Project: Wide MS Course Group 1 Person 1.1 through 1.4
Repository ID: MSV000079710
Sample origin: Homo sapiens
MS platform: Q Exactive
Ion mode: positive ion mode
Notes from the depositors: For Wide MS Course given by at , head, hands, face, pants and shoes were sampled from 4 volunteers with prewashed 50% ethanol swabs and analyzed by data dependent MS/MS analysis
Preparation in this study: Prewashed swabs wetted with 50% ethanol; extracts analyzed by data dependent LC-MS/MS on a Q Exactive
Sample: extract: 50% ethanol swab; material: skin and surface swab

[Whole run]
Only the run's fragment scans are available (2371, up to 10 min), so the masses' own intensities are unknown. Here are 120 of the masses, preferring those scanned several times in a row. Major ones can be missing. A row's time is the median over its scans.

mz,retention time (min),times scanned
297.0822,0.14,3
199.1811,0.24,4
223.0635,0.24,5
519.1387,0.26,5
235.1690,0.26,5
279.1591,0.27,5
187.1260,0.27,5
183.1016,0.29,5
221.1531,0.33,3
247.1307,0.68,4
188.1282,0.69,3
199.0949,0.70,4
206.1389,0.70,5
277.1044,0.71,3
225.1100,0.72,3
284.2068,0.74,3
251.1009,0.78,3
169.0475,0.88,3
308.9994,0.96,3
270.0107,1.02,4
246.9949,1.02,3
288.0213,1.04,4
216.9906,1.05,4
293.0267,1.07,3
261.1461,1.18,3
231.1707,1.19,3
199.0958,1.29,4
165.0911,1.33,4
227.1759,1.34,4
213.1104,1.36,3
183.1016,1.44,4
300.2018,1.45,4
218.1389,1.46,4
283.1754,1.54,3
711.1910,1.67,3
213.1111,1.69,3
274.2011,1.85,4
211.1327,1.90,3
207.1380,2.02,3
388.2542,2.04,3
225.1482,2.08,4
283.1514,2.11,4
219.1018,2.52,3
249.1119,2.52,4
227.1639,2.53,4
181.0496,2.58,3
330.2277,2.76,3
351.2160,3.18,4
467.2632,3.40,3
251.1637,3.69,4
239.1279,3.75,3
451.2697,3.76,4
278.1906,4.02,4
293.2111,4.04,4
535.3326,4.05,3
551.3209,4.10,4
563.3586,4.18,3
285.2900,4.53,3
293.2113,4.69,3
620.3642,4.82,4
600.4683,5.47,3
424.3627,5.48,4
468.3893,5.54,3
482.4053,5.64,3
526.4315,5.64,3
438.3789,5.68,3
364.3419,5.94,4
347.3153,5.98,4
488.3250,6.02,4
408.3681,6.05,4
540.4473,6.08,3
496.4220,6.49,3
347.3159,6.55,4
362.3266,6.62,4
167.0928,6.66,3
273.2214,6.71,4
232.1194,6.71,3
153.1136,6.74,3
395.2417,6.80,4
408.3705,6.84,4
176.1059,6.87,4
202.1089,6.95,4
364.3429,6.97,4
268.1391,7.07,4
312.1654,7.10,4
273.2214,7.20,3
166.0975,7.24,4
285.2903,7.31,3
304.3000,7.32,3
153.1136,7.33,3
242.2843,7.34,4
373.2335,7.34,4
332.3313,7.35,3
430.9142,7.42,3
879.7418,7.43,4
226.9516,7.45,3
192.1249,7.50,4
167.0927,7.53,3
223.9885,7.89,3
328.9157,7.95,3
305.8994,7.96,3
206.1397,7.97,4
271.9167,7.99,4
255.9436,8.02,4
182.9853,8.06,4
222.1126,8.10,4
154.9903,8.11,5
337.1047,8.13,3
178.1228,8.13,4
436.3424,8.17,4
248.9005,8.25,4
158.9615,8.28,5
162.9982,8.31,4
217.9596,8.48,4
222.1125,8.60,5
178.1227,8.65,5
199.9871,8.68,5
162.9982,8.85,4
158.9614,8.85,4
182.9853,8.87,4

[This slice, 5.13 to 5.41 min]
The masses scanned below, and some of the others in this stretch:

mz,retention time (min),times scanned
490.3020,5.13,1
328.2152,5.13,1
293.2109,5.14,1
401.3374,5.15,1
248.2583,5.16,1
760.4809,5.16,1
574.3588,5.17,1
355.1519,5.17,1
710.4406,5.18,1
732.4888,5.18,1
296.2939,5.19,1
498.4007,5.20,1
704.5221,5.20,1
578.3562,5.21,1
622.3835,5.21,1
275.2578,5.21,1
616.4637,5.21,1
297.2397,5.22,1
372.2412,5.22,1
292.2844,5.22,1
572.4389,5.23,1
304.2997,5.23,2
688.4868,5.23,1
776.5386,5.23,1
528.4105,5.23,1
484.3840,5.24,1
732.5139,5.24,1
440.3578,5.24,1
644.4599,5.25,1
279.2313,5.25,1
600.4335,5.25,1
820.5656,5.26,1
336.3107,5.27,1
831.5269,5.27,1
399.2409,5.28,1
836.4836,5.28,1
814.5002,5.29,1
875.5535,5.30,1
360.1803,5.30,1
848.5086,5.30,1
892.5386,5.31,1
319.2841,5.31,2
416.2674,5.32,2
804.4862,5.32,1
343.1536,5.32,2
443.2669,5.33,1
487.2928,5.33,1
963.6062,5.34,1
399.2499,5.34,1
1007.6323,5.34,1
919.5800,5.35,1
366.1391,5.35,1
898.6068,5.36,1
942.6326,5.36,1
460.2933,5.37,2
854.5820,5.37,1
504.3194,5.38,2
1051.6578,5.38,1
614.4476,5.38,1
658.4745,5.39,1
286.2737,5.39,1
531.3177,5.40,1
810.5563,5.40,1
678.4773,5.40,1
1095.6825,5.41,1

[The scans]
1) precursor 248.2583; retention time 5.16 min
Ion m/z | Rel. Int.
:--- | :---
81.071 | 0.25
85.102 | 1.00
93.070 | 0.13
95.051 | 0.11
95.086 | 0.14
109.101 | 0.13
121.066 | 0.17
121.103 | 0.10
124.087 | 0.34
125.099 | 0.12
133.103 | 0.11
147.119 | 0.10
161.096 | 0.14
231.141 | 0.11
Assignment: Best ion formula, uncertain: C14H34NO2+. Confidence 0.59.
Assigned peaks: 81.071 C6H9+; 85.102 C6H13+; 95.086 C7H11+; 109.101 C8H13+

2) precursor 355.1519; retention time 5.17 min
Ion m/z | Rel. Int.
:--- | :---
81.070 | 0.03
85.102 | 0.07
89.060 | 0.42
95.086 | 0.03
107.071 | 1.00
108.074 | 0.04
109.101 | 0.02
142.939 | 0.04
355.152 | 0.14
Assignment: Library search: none. Ranked ion formulas (unconfirmed): C19H24NaO5+, score 0.08. Fragments with one fitting formula: 107.071 C4H11O3+, 89.060 C4H9O2+, 85.102 C6H13+. Often a marker: 89.060 (polyethylene glycol unit); isomers are possible.

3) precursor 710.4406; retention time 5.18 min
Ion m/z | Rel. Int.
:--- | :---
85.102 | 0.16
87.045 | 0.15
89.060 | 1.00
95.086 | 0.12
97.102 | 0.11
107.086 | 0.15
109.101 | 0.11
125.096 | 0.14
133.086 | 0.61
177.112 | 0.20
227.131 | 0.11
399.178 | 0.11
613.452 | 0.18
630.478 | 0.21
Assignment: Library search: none. No confident formula. Fragments with one fitting formula: 133.086 C6H13O3+, 125.096 C8H13O+, 109.101 C8H13+, 107.086 C8H11+, 97.102 C7H13+, 95.086 C7H11+, 89.060 C4H9O2+, 87.045 C4H7O2+, 85.102 C6H13+. Often a marker: 133.086 (polyethylene glycol unit), 89.060 (polyethylene glycol unit); isomers are possible.

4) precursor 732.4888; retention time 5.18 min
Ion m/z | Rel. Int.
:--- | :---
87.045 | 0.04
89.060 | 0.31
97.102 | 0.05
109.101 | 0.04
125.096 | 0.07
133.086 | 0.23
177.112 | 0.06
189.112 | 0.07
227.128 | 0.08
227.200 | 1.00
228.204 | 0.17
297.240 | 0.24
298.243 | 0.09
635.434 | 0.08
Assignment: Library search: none. No confident formula. Fragments with one fitting formula: 133.086 C6H13O3+, 125.096 C8H13O+, 89.060 C4H9O2+. Often a marker: 133.086 (polyethylene glycol unit), 89.060 (polyethylene glycol unit); isomers are possible.

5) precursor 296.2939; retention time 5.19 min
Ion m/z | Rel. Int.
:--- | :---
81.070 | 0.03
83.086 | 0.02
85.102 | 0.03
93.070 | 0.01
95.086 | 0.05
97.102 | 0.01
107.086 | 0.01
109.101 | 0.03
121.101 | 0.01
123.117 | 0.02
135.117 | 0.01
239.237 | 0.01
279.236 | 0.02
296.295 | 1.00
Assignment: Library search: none. Ranked ion formulas (unconfirmed): C19H38NO+, score 0.47. Fragments with one fitting formula: 123.117 C9H15+, 109.101 C8H13+, 97.102 C7H13+, 95.086 C7H11+, 93.070 C7H9+, 85.102 C6H13+, 83.086 C6H11+, 81.070 C6H9+.

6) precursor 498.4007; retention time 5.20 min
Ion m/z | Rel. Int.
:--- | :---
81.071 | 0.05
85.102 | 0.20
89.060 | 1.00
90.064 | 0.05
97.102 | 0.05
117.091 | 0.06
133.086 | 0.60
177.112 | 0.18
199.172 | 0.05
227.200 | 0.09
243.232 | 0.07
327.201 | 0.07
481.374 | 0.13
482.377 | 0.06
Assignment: [M+NH4]+ of C25H52O8; a weak lead is CCCCCCCCCCCOCCOCCOCCOCCOCCOCCOCCO or something close to it. Confidence 0.54. Likely class: Organooxygen compounds.
Assigned peaks: 81.071 C6H9+; 85.102 C6H13+; 89.060 C4H9O2+; 97.102 C7H13+; 117.091 C6H13O2+; 133.086 C6H13O3+; 177.112 C8H17O4+; 227.200 C14H27O2+; 243.232 C15H31O2+; 327.201 C14H31O8+; 481.374 C25H53O8+ (loss of NH3)

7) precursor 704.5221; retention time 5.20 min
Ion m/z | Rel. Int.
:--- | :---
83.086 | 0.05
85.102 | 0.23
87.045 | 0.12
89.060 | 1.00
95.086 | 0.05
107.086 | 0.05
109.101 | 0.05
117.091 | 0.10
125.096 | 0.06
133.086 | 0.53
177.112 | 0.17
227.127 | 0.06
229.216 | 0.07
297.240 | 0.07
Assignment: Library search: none. No confident formula. Fragments with one fitting formula: 133.086 C6H13O3+, 125.096 C8H13O+, 117.091 C6H13O2+, 107.086 C8H11+, 95.086 C7H11+, 89.060 C4H9O2+, 87.045 C4H7O2+, 85.102 C6H13+, 83.086 C6H11+. Often a marker: 133.086 (polyethylene glycol unit), 89.060 (polyethylene glycol unit); isomers are possible.

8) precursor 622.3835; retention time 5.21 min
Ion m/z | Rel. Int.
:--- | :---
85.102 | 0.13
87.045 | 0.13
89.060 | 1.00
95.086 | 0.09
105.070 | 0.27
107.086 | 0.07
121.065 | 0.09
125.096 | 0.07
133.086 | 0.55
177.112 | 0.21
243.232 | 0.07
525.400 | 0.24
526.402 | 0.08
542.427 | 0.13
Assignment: C27H60NO12S+; most likely C27H56O12S as [M+NH4]+. No structure assigned. Confidence 0.84. Likely class: Organic sulfuric acids and derivatives.
Structure candidates for C27H56O12S [M+NH4]+, most likely first: CCCCCCCCCCCOCCOCCOCCOCCOCCOCCOCCOCCOS(=O)(=O)O (in silico): 16%; other: 84%
Assigned peaks: 85.102 C6H13+; 87.045 C4H7O2+; 89.060 C4H9O2+; 95.086 C7H11+; 105.070 C8H9+; 107.086 C8H11+; 121.065 C8H9O+; 125.096 C8H13O+; 133.086 C6H13O3+; 177.112 C8H17O4+; 243.232 C15H31O2+; 525.400 C27H57O9+ (loss of H3NO3S)

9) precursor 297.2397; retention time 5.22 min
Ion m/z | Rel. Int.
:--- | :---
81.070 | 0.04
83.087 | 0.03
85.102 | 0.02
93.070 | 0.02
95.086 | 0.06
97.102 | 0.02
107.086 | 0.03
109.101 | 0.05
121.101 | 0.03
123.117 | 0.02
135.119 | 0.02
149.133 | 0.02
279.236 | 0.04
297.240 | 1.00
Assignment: Likely 2-(2-dodecoxyethoxy)ethanol, CCCCCCCCCCCCOCCOCCO or a close isomer (C16H34O3, [M+Na]+). Confidence 0.71. Likely class: Organooxygen compounds. This ion alone may not settle the call.
Assigned peaks: 81.070 C6H9+; 85.102 C6H13+; 93.070 C7H9+; 95.086 C7H11+; 97.102 C7H13+; 107.086 C8H11+; 109.101 C8H13+; 121.101 C9H13+; 123.117 C9H15+; 149.133 C11H17+; 297.240 C16H34NaO3+ precursor

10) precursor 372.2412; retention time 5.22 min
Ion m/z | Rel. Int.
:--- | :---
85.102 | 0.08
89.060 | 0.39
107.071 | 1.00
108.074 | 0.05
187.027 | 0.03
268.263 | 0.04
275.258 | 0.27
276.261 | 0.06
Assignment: Likely 2-(2-dodecoxyethoxy)ethyl hydrogen sulfate, CCCCCCCCCCCCOCCOCCOS(=O)(=O)O or a close isomer (C16H34O6S, [M+NH4]+). Confidence 0.75. Likely class: Organic sulfuric acids and derivatives.
Assigned peaks: 85.102 C6H13+; 89.060 C4H9O2+; 107.071 C4H11O3+; 275.258 C16H35O3+ (loss of H3NO3S)

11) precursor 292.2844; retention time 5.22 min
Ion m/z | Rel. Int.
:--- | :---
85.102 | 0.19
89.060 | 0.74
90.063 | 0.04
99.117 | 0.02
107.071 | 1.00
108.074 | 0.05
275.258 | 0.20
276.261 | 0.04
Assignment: Appears at about the same time as scan 9, and together they fit one molecule, C16H34O3, as [M+Na]+ there and [M+NH4]+ here. [M+NH4]+ of C16H34O3; a weak lead is 2-(2-dodecoxyethoxy)ethanol, CCCCCCCCCCCCOCCOCCO or something close to it. Confidence 0.54. Likely class: Organooxygen compounds.
Assigned peaks: 85.102 C6H13+; 107.071 C4H11O3+; 275.258 C16H35O3+ (loss of NH3)

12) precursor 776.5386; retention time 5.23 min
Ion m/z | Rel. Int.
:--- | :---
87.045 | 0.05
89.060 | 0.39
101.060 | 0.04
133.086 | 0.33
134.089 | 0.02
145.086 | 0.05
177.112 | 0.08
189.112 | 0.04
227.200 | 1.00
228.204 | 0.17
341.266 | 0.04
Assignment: Best ion formula, uncertain: C37H78NO15+. Confidence 0.66.
Structure candidates for C37H74O15 [M+NH4]+, most likely first: CCCCCCCCCCCC(=O)OCCOCCOCCOCCOCC(O)COCCOCCOCCOCCOCCOCCOCCO (in silico): 5%; CCCCCCCCCCCC(=O)OCCOCCOCCOCCOCCOCCOCCOCC(O)COCCOCCOCCOCCO (in silico): 3%; CCCCCCCCCCCC(=O)OCCOCCOCCOCCOCCOCCOCCOCCOCCOCCOCCOCC(O)CO (in silico): 3%; other: 89%
Assigned peaks: 87.045 C4H7O2+; 89.060 C4H9O2+; 133.086 C6H13O3+; 145.086 C7H13O3+; 177.112 C8H17O4+; 227.200 C14H27O2+

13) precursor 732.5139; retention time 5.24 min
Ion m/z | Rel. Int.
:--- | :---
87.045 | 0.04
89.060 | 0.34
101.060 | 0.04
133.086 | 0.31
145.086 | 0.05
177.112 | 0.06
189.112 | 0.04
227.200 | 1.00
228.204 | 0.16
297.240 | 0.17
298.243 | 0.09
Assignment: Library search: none. Ranked ion formulas (unconfirmed): C37H76NNaO9P+, score 0.09. Fragments with one fitting formula: 145.086 C7H13O3+, 133.086 C6H13O3+, 89.060 C4H9O2+. Often a marker: 133.086 (polyethylene glycol unit), 89.060 (polyethylene glycol unit); isomers are possible.

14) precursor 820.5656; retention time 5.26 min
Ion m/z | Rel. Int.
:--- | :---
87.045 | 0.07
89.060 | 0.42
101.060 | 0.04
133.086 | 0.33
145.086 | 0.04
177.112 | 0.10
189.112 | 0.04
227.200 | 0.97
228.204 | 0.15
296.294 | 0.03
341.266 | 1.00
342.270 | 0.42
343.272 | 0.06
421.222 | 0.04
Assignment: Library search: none. No confident formula. Fragments with one fitting formula: 133.086 C6H13O3+, 89.060 C4H9O2+, 87.045 C4H7O2+. Often a marker: 133.086 (polyethylene glycol unit), 89.060 (polyethylene glycol unit); isomers are possible.

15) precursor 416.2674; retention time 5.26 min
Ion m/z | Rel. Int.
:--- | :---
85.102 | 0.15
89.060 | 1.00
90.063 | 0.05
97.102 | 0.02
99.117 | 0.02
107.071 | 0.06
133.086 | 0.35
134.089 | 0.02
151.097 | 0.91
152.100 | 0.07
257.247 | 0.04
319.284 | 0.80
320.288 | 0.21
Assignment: Likely 2-[2-(2-dodecoxyethoxy)ethoxy]ethyl hydrogen sulfate, CCCCCCCCCCCCOCCOCCOCCOS(=O)(=O)O or a close isomer (C18H38O7S, [M+NH4]+). Confidence 0.70. Likely class: Organic sulfuric acids and derivatives.
Assigned peaks: 85.102 C6H13+; 89.060 C4H9O2+; 107.071 C4H11O3+; 133.086 C6H13O3+; 151.097 C6H15O4+; 319.284 C18H39O4+ (loss of H3NO3S)

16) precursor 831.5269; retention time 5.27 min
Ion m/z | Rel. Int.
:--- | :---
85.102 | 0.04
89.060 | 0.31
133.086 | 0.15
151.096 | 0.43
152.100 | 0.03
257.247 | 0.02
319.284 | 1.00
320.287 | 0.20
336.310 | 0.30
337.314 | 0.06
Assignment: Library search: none. No confident formula. Fragments with one fitting formula: 133.086 C6H13O3+, 89.060 C4H9O2+. Often a marker: 133.086 (polyethylene glycol unit), 89.060 (polyethylene glycol unit); isomers are possible.

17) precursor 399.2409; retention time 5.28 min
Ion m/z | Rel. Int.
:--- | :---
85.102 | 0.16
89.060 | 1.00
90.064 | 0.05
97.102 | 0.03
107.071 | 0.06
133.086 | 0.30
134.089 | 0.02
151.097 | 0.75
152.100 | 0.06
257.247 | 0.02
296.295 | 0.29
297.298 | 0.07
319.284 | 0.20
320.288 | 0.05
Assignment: Appears at about the same time as scan 15, and together they fit one molecule, C18H38O7S, as [M+NH4]+ there and [M+H]+ here. [M+H]+ of C18H38O7S; a weak lead is 2-[2-(2-dodecoxyethoxy)ethoxy]ethyl hydrogen sulfate, CCCCCCCCCCCCOCCOCCOCCOS(=O)(=O)O or something close to it. Confidence 0.63. Likely class: Organic sulfuric acids and derivatives.
Assigned peaks: 85.102 C6H13+; 89.060 C4H9O2+; 107.071 C4H11O3+; 133.086 C6H13O3+; 151.097 C6H15O4+; 319.284 C18H39O4+ (loss of SO3)

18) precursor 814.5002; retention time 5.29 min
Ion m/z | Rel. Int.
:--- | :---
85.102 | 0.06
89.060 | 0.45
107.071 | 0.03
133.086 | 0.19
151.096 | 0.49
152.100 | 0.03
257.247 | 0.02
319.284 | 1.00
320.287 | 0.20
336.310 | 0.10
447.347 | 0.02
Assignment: Elutes with scan 15, and the two masses fit one molecule, C18H38O7S, as [M+NH4]+ there and [2M+NH4]+ here. [2M+NH4]+ of C18H38O7S; a weak lead is 2-[2-(2-dodecoxyethoxy)ethoxy]ethyl hydrogen sulfate, CCCCCCCCCCCCOCCOCCOCCOS(=O)(=O)O or something close to it. Confidence 0.55. Likely class: Organic sulfuric acids and derivatives. This ion alone may not settle the call.
Assigned peaks: 85.102 C6H13+; 89.060 C4H9O2+; 133.086 C6H13O3+; 151.096 C6H15O4+; 319.284 C18H39O4+

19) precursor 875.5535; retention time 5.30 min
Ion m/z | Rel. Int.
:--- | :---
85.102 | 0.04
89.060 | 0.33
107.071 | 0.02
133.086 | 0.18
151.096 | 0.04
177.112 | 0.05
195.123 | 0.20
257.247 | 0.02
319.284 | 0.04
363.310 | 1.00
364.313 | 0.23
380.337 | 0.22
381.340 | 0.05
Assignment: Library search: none. No confident formula. Fragments with one fitting formula: 133.086 C6H13O3+, 89.060 C4H9O2+. Often a marker: 133.086 (polyethylene glycol unit), 89.060 (polyethylene glycol unit); isomers are possible.

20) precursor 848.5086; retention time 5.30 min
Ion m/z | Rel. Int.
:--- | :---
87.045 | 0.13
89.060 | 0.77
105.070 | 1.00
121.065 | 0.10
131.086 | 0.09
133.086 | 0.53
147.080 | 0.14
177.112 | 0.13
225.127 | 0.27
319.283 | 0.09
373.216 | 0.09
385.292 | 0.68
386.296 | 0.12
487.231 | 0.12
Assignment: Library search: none. No confident formula. Fragments with one fitting formula: 133.086 C6H13O3+, 131.086 C10H11+, 121.065 C8H9O+, 105.070 C8H9+, 89.060 C4H9O2+, 87.045 C4H7O2+. Often a marker: 133.086 (polyethylene glycol unit), 89.060 (polyethylene glycol unit); isomers are possible.

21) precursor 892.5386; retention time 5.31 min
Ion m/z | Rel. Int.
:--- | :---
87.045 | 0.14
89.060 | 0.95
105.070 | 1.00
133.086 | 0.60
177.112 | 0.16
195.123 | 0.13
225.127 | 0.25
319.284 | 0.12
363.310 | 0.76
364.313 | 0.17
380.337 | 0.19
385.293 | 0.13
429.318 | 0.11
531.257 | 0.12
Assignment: C48H78NO14+; most likely C48H74O14 as [M+NH4]+. No structure assigned. Confidence 0.90. Likely class: Benzene and substituted derivatives.
Assigned peaks: 87.045 C4H7O2+; 105.070 C8H9+; 195.123 C8H19O5+; 225.127 C16H17O+; 319.284 C18H39O4+; 363.310 C20H43O5+; 531.257 C29H39O9+

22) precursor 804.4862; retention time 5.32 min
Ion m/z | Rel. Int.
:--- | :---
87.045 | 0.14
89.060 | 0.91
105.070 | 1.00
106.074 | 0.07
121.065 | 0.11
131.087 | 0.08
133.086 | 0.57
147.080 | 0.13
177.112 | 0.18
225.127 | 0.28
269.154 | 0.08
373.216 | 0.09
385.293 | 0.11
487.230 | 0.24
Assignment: Best ion formula, uncertain: C44H70NO12+. Confidence 0.76.
Assigned peaks: 87.045 C4H7O2+; 105.070 C8H9+; 121.065 C8H9O+; 147.080 C10H11O+; 225.127 C16H17O+; 269.154 C18H21O2+; 373.216 C26H29O2+

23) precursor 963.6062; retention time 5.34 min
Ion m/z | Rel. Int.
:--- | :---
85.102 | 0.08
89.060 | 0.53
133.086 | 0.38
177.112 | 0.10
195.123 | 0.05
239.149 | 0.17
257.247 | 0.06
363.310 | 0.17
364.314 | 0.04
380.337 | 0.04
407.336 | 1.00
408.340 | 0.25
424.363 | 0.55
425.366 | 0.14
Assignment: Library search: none. No confident formula. Fragments with one fitting formula: 133.086 C6H13O3+, 89.060 C4H9O2+, 85.102 C6H13+. Often a marker: 133.086 (polyethylene glycol unit), 89.060 (polyethylene glycol unit); isomers are possible.

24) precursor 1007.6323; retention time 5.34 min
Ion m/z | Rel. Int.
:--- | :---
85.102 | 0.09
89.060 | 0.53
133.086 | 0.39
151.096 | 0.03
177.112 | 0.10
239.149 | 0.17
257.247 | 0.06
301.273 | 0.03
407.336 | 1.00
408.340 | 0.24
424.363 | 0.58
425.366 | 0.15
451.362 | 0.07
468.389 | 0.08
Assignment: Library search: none. No confident formula. Fragments with one fitting formula: 133.086 C6H13O3+, 89.060 C4H9O2+, 85.102 C6H13+. Often a marker: 133.086 (polyethylene glycol unit), 89.060 (polyethylene glycol unit); isomers are possible.

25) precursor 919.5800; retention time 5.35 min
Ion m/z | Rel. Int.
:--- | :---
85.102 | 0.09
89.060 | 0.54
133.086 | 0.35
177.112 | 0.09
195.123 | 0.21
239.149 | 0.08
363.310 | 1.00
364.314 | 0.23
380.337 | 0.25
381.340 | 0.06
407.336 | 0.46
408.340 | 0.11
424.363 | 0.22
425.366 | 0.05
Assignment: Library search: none. No confident formula. Fragments with one fitting formula: 133.086 C6H13O3+, 89.060 C4H9O2+, 85.102 C6H13+. Often a marker: 133.086 (polyethylene glycol unit), 89.060 (polyethylene glycol unit); isomers are possible.

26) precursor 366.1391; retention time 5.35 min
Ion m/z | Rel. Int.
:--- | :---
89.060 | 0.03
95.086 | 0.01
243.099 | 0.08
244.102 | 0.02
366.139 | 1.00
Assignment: Best ion formula, uncertain: C20H22NaO5+. What was isolated is the M+1 isotope of that ion. Confidence 0.54.

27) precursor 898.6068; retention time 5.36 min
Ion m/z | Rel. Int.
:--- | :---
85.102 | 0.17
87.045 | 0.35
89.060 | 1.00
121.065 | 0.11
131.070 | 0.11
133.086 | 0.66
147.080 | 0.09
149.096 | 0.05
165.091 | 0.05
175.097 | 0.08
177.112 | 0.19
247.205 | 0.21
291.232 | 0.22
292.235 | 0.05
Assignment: [M+NH4]+ of C45H84O16; a weak lead is CCCCCCCCCc1ccc(OCCOCCOCCOCCOCCOCCOCCOCCOCCOCCOCCOCCOCCOCCOCCO)cc1 or something close to it. Confidence 0.52.
Structure candidates for C45H84O16 [M+NH4]+, most likely first: CCCCCCCCCc1ccc(OCCOCCOCCOCCOCCOCCOCCOCCOCCOCCOCCOCCOCCOCCOCCO)cc1: 39%; CCC(C)CCC(CC)c1ccc(OCCOCCOCCOCCOCCOCCOCCOCCOCCOCCOCCOCCOCCOCCOCCO)cc1: 4%; other: 57%
Assigned peaks: 85.102 C6H13+; 87.045 C4H7O2+; 89.060 C4H9O2+; 121.065 C8H9O+; 131.070 C6H11O3+; 133.086 C6H13O3+; 147.080 C10H11O+; 149.096 C10H13O+; 165.091 C10H13O2+; 175.097 C8H15O4+; 177.112 C8H17O4+; 247.205 C17H27O+; 291.232 C19H31O2+

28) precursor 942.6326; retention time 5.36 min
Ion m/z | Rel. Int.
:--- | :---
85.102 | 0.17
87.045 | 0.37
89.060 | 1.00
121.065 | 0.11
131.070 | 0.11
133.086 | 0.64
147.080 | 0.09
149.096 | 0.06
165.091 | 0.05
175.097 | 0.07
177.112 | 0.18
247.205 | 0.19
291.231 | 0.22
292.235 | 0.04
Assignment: [M+NH4]+ of C47H88O17; a weak lead is CCCCCCCCCc1ccc(OCCOCCOCCOCCOCCOCCOCCOCCOCCOCCOCCOCCOCCOCCOCCOCCO)cc1 or something close to it. Confidence 0.50.
Structure candidates for C47H88O17 [M+NH4]+, most likely first: CCCCCCCCCc1ccc(OCCOCCOCCOCCOCCOCCOCCOCCOCCOCCOCCOCCOCCOCCOCCOCCO)cc1: 22%; other: 78%
Assigned peaks: 85.102 C6H13+; 87.045 C4H7O2+; 89.060 C4H9O2+; 121.065 C8H9O+; 131.070 C6H11O3+; 133.086 C6H13O3+; 147.080 C10H11O+; 149.096 C10H13O+; 165.091 C10H13O2+; 175.097 C8H15O4+; 177.112 C8H17O4+; 247.205 C17H27O+; 291.231 C19H31O2+

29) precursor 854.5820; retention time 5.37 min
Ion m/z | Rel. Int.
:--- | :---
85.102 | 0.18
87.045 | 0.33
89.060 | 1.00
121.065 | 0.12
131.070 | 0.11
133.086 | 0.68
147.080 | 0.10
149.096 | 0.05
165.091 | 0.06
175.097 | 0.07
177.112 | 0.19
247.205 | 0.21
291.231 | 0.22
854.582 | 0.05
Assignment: [M+NH4]+ of C43H80O15; a weak lead is CCCCCCCCCc1ccc(OCCOCCOCCOCCOCCOCCOCCOCCOCCOCCOCCOCCOCCOCCO)cc1 or something close to it. Confidence 0.52. Likely class: Phenol ethers.
Structure candidates for C43H80O15 [M+NH4]+, most likely first: CCCCCCCCCc1ccc(OCCOCCOCCOCCOCCOCCOCCOCCOCCOCCOCCOCCOCCOCCO)cc1: 33%; CCC(C)CCC(CC)c1ccc(OCCOCCOCCOCCOCCOCCOCCOCCOCCOCCOCCOCCOCCOCCO)cc1: 6%; CCCCCCC(C)(C)c1ccc(OCCOCCOCCOCCOCCOCCOCCOCCOCCOCCOCCOCCOCCOCCO)cc1: 4%; other: 57%
Assigned peaks: 85.102 C6H13+; 87.045 C4H7O2+; 89.060 C4H9O2+; 121.065 C8H9O+; 131.070 C6H11O3+; 133.086 C6H13O3+; 147.080 C10H11O+; 149.096 C10H13O+; 165.091 C10H13O2+; 175.097 C8H15O4+; 177.112 C8H17O4+; 247.205 C17H27O+; 291.231 C19H31O2+; 854.582 C43H84NO15+ precursor

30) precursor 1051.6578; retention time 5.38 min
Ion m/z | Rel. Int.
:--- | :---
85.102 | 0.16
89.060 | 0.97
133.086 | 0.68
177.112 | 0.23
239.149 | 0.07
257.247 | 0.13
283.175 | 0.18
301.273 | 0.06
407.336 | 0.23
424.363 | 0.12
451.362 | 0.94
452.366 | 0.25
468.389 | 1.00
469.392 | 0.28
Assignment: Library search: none. No confident formula. Fragments with one fitting formula: 133.086 C6H13O3+, 89.060 C4H9O2+, 85.102 C6H13+. Often a marker: 133.086 (polyethylene glycol unit), 89.060 (polyethylene glycol unit); isomers are possible.

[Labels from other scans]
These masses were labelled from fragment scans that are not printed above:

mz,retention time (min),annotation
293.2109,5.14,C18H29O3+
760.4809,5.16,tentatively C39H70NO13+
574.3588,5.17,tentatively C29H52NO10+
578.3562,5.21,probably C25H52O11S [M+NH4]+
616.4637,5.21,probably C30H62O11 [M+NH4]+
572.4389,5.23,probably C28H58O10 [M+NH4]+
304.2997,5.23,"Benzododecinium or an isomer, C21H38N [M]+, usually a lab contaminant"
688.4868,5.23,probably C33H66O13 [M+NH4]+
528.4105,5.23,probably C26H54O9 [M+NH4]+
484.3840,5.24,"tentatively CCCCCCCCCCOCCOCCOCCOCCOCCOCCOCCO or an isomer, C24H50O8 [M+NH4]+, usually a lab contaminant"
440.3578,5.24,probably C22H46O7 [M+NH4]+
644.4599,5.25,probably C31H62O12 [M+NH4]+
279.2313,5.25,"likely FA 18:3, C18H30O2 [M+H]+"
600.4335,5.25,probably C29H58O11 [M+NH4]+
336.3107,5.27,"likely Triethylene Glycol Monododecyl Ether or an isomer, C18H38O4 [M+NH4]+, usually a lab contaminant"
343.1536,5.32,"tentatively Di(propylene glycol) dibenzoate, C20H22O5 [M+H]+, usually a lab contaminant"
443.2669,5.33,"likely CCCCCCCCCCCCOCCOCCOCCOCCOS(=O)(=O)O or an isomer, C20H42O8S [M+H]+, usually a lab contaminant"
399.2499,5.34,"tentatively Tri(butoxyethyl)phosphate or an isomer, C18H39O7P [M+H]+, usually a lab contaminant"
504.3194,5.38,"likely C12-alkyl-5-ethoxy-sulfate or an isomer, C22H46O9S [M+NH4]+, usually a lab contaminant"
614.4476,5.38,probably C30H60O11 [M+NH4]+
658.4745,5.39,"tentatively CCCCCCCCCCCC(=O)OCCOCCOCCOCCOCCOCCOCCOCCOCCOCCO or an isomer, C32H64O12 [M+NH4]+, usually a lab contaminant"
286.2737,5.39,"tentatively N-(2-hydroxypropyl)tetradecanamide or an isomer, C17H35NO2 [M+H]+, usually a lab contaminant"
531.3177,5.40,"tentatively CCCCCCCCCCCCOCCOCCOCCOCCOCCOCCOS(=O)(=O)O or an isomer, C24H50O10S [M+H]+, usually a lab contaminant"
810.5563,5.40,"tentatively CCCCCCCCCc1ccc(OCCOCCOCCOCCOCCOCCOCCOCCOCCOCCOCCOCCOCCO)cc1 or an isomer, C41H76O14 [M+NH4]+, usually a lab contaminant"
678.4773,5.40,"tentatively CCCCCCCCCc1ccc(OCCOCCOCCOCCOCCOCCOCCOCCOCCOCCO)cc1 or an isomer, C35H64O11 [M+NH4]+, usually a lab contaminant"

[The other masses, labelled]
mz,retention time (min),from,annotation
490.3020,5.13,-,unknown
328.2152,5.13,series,"likely a PEG-type polymer or detergent, one of a series 44.026 Da apart in neutral mass"
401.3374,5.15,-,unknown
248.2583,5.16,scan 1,"tentatively C14H34NO2+, in a PEG-type series, so probably a contaminant"
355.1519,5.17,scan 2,unknown
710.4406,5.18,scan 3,unknown
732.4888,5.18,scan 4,unknown
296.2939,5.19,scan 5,unknown
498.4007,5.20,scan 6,"tentatively CCCCCCCCCCCOCCOCCOCCOCCOCCOCCOCCO or an isomer, C25H52O8 [M+NH4]+, usually a lab contaminant"
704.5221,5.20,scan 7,unknown
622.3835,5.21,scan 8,probably C27H56O12S [M+NH4]+
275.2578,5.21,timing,"probably [M+H]+ of the molecule that gives 297.2397 (likely 2-(2-dodecoxyethoxy)ethanol or an isomer), usually a lab contaminant"
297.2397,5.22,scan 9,"likely 2-(2-dodecoxyethoxy)ethanol or an isomer, C16H34O3 [M+Na]+, usually a lab contaminant"
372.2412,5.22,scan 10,"likely 2-(2-dodecoxyethoxy)ethyl hydrogen sulfate or an isomer, C16H34O6S [M+NH4]+, usually a lab contaminant"
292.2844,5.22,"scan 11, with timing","probably [M+NH4]+ of the molecule that gives 297.2397 (likely 2-(2-dodecoxyethoxy)ethanol or an isomer), usually a lab contaminant"
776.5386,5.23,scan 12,tentatively C37H78NO15+
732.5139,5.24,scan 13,unknown
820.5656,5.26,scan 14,unknown
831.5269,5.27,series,"likely a PEG-type polymer or detergent, one of a series 44.026 Da apart in neutral mass"
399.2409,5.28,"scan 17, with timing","probably [M+H]+ of the molecule that gives 416.2674 (C18H38O7S), usually a lab contaminant"
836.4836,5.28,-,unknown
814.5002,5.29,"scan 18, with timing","probably [2M+NH4]+ of the molecule that gives 416.2674 (C18H38O7S), usually a lab contaminant"
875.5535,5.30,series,"likely a PEG-type polymer or detergent, one of a series 44.026 Da apart in neutral mass"
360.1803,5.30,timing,"probably [M+NH4]+ of the molecule that gives 343.1536 (tentatively Di(propylene glycol) dibenzoate), usually a lab contaminant"
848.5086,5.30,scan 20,unknown
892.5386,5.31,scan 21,probably C48H74O14 [M+NH4]+
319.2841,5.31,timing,"probably [M+H]+ of the molecule that gives 336.3107 (likely Triethylene Glycol Monododecyl Ether or an isomer), usually a lab contaminant"
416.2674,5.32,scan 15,"likely 2-[2-(2-dodecoxyethoxy)ethoxy]ethyl hydrogen sulfate or an isomer, C18H38O7S [M+NH4]+, usually a lab contaminant"
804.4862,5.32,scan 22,tentatively C44H70NO12+
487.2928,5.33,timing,"probably [M+H]+ of the molecule that gives 504.3194 (likely C12-alkyl-5-ethoxy-sulfate or an isomer), usually a lab contaminant"
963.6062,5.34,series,"likely a PEG-type polymer or detergent, one of a series 44.026 Da apart in neutral mass"
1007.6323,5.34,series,"likely a PEG-type polymer or detergent, one of a series 44.026 Da apart in neutral mass"
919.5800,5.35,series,"likely a PEG-type polymer or detergent, one of a series 44.026 Da apart in neutral mass"
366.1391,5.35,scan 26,perhaps an isotope peak of C20H22NaO5+
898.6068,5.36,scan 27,"tentatively CCCCCCCCCc1ccc(OCCOCCOCCOCCOCCOCCOCCOCCOCCOCCOCCOCCOCCOCCOCCO)cc1 or an isomer, C45H84O16 [M+NH4]+, usually a lab contaminant"
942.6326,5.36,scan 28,"tentatively CCCCCCCCCc1ccc(OCCOCCOCCOCCOCCOCCOCCOCCOCCOCCOCCOCCOCCOCCOCCOCCO)cc1 or an isomer, C47H88O17 [M+NH4]+, usually a lab contaminant"
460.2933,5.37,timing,"probably [M+NH4]+ of the molecule that gives 443.2669 (likely CCCCCCCCCCCCOCCOCCOCCOCCOS(=O)(=O)O or an isomer), usually a lab contaminant"
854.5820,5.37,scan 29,"tentatively CCCCCCCCCc1ccc(OCCOCCOCCOCCOCCOCCOCCOCCOCCOCCOCCOCCOCCOCCO)cc1 or an isomer, C43H80O15 [M+NH4]+, usually a lab contaminant"
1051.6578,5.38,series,"likely a PEG-type polymer or detergent, one of a series 44.026 Da apart in neutral mass"
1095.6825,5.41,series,"likely a PEG-type polymer or detergent, one of a series 44.026 Da apart in neutral mass"

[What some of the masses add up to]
- At 5.22 min, 3 masses probably come from one molecule, likely 2-(2-dodecoxyethoxy)ethanol or an isomer (C16H34O3), usually a lab contaminant: 297.2397 [M+Na]+, 275.2578 [M+H]+ and 292.2844 [M+NH4]+.
- At 5.27 min, 2 masses probably come from one molecule, likely Triethylene Glycol Monododecyl Ether or an isomer (C18H38O4), usually a lab contaminant: 336.3107 [M+NH4]+ and 319.2841 [M+H]+.
- At 5.32 min, 3 masses probably come from one molecule, likely 2-[2-(2-dodecoxyethoxy)ethoxy]ethyl hydrogen sulfate or an isomer (C18H38O7S), usually a lab contaminant: 416.2674 [M+NH4]+, 399.2409 [M+H]+ and 814.5002 [2M+NH4]+.
- At 5.32 min, 2 masses probably come from one molecule, tentatively Di(propylene glycol) dibenzoate (C20H22O5), usually a lab contaminant: 343.1536 [M+H]+ and 360.1803 [M+NH4]+.
- At 5.33 min, 2 masses probably come from one molecule, likely CCCCCCCCCCCCOCCOCCOCCOCCOS(=O)(=O)O or an isomer (C20H42O8S), usually a lab contaminant: 443.2669 [M+H]+ and 460.2933 [M+NH4]+.
- At 5.38 min, 2 masses probably come from one molecule, likely C12-alkyl-5-ethoxy-sulfate or an isomer (C22H46O9S), usually a lab contaminant: 504.3194 [M+NH4]+ and 487.2928 [M+H]+.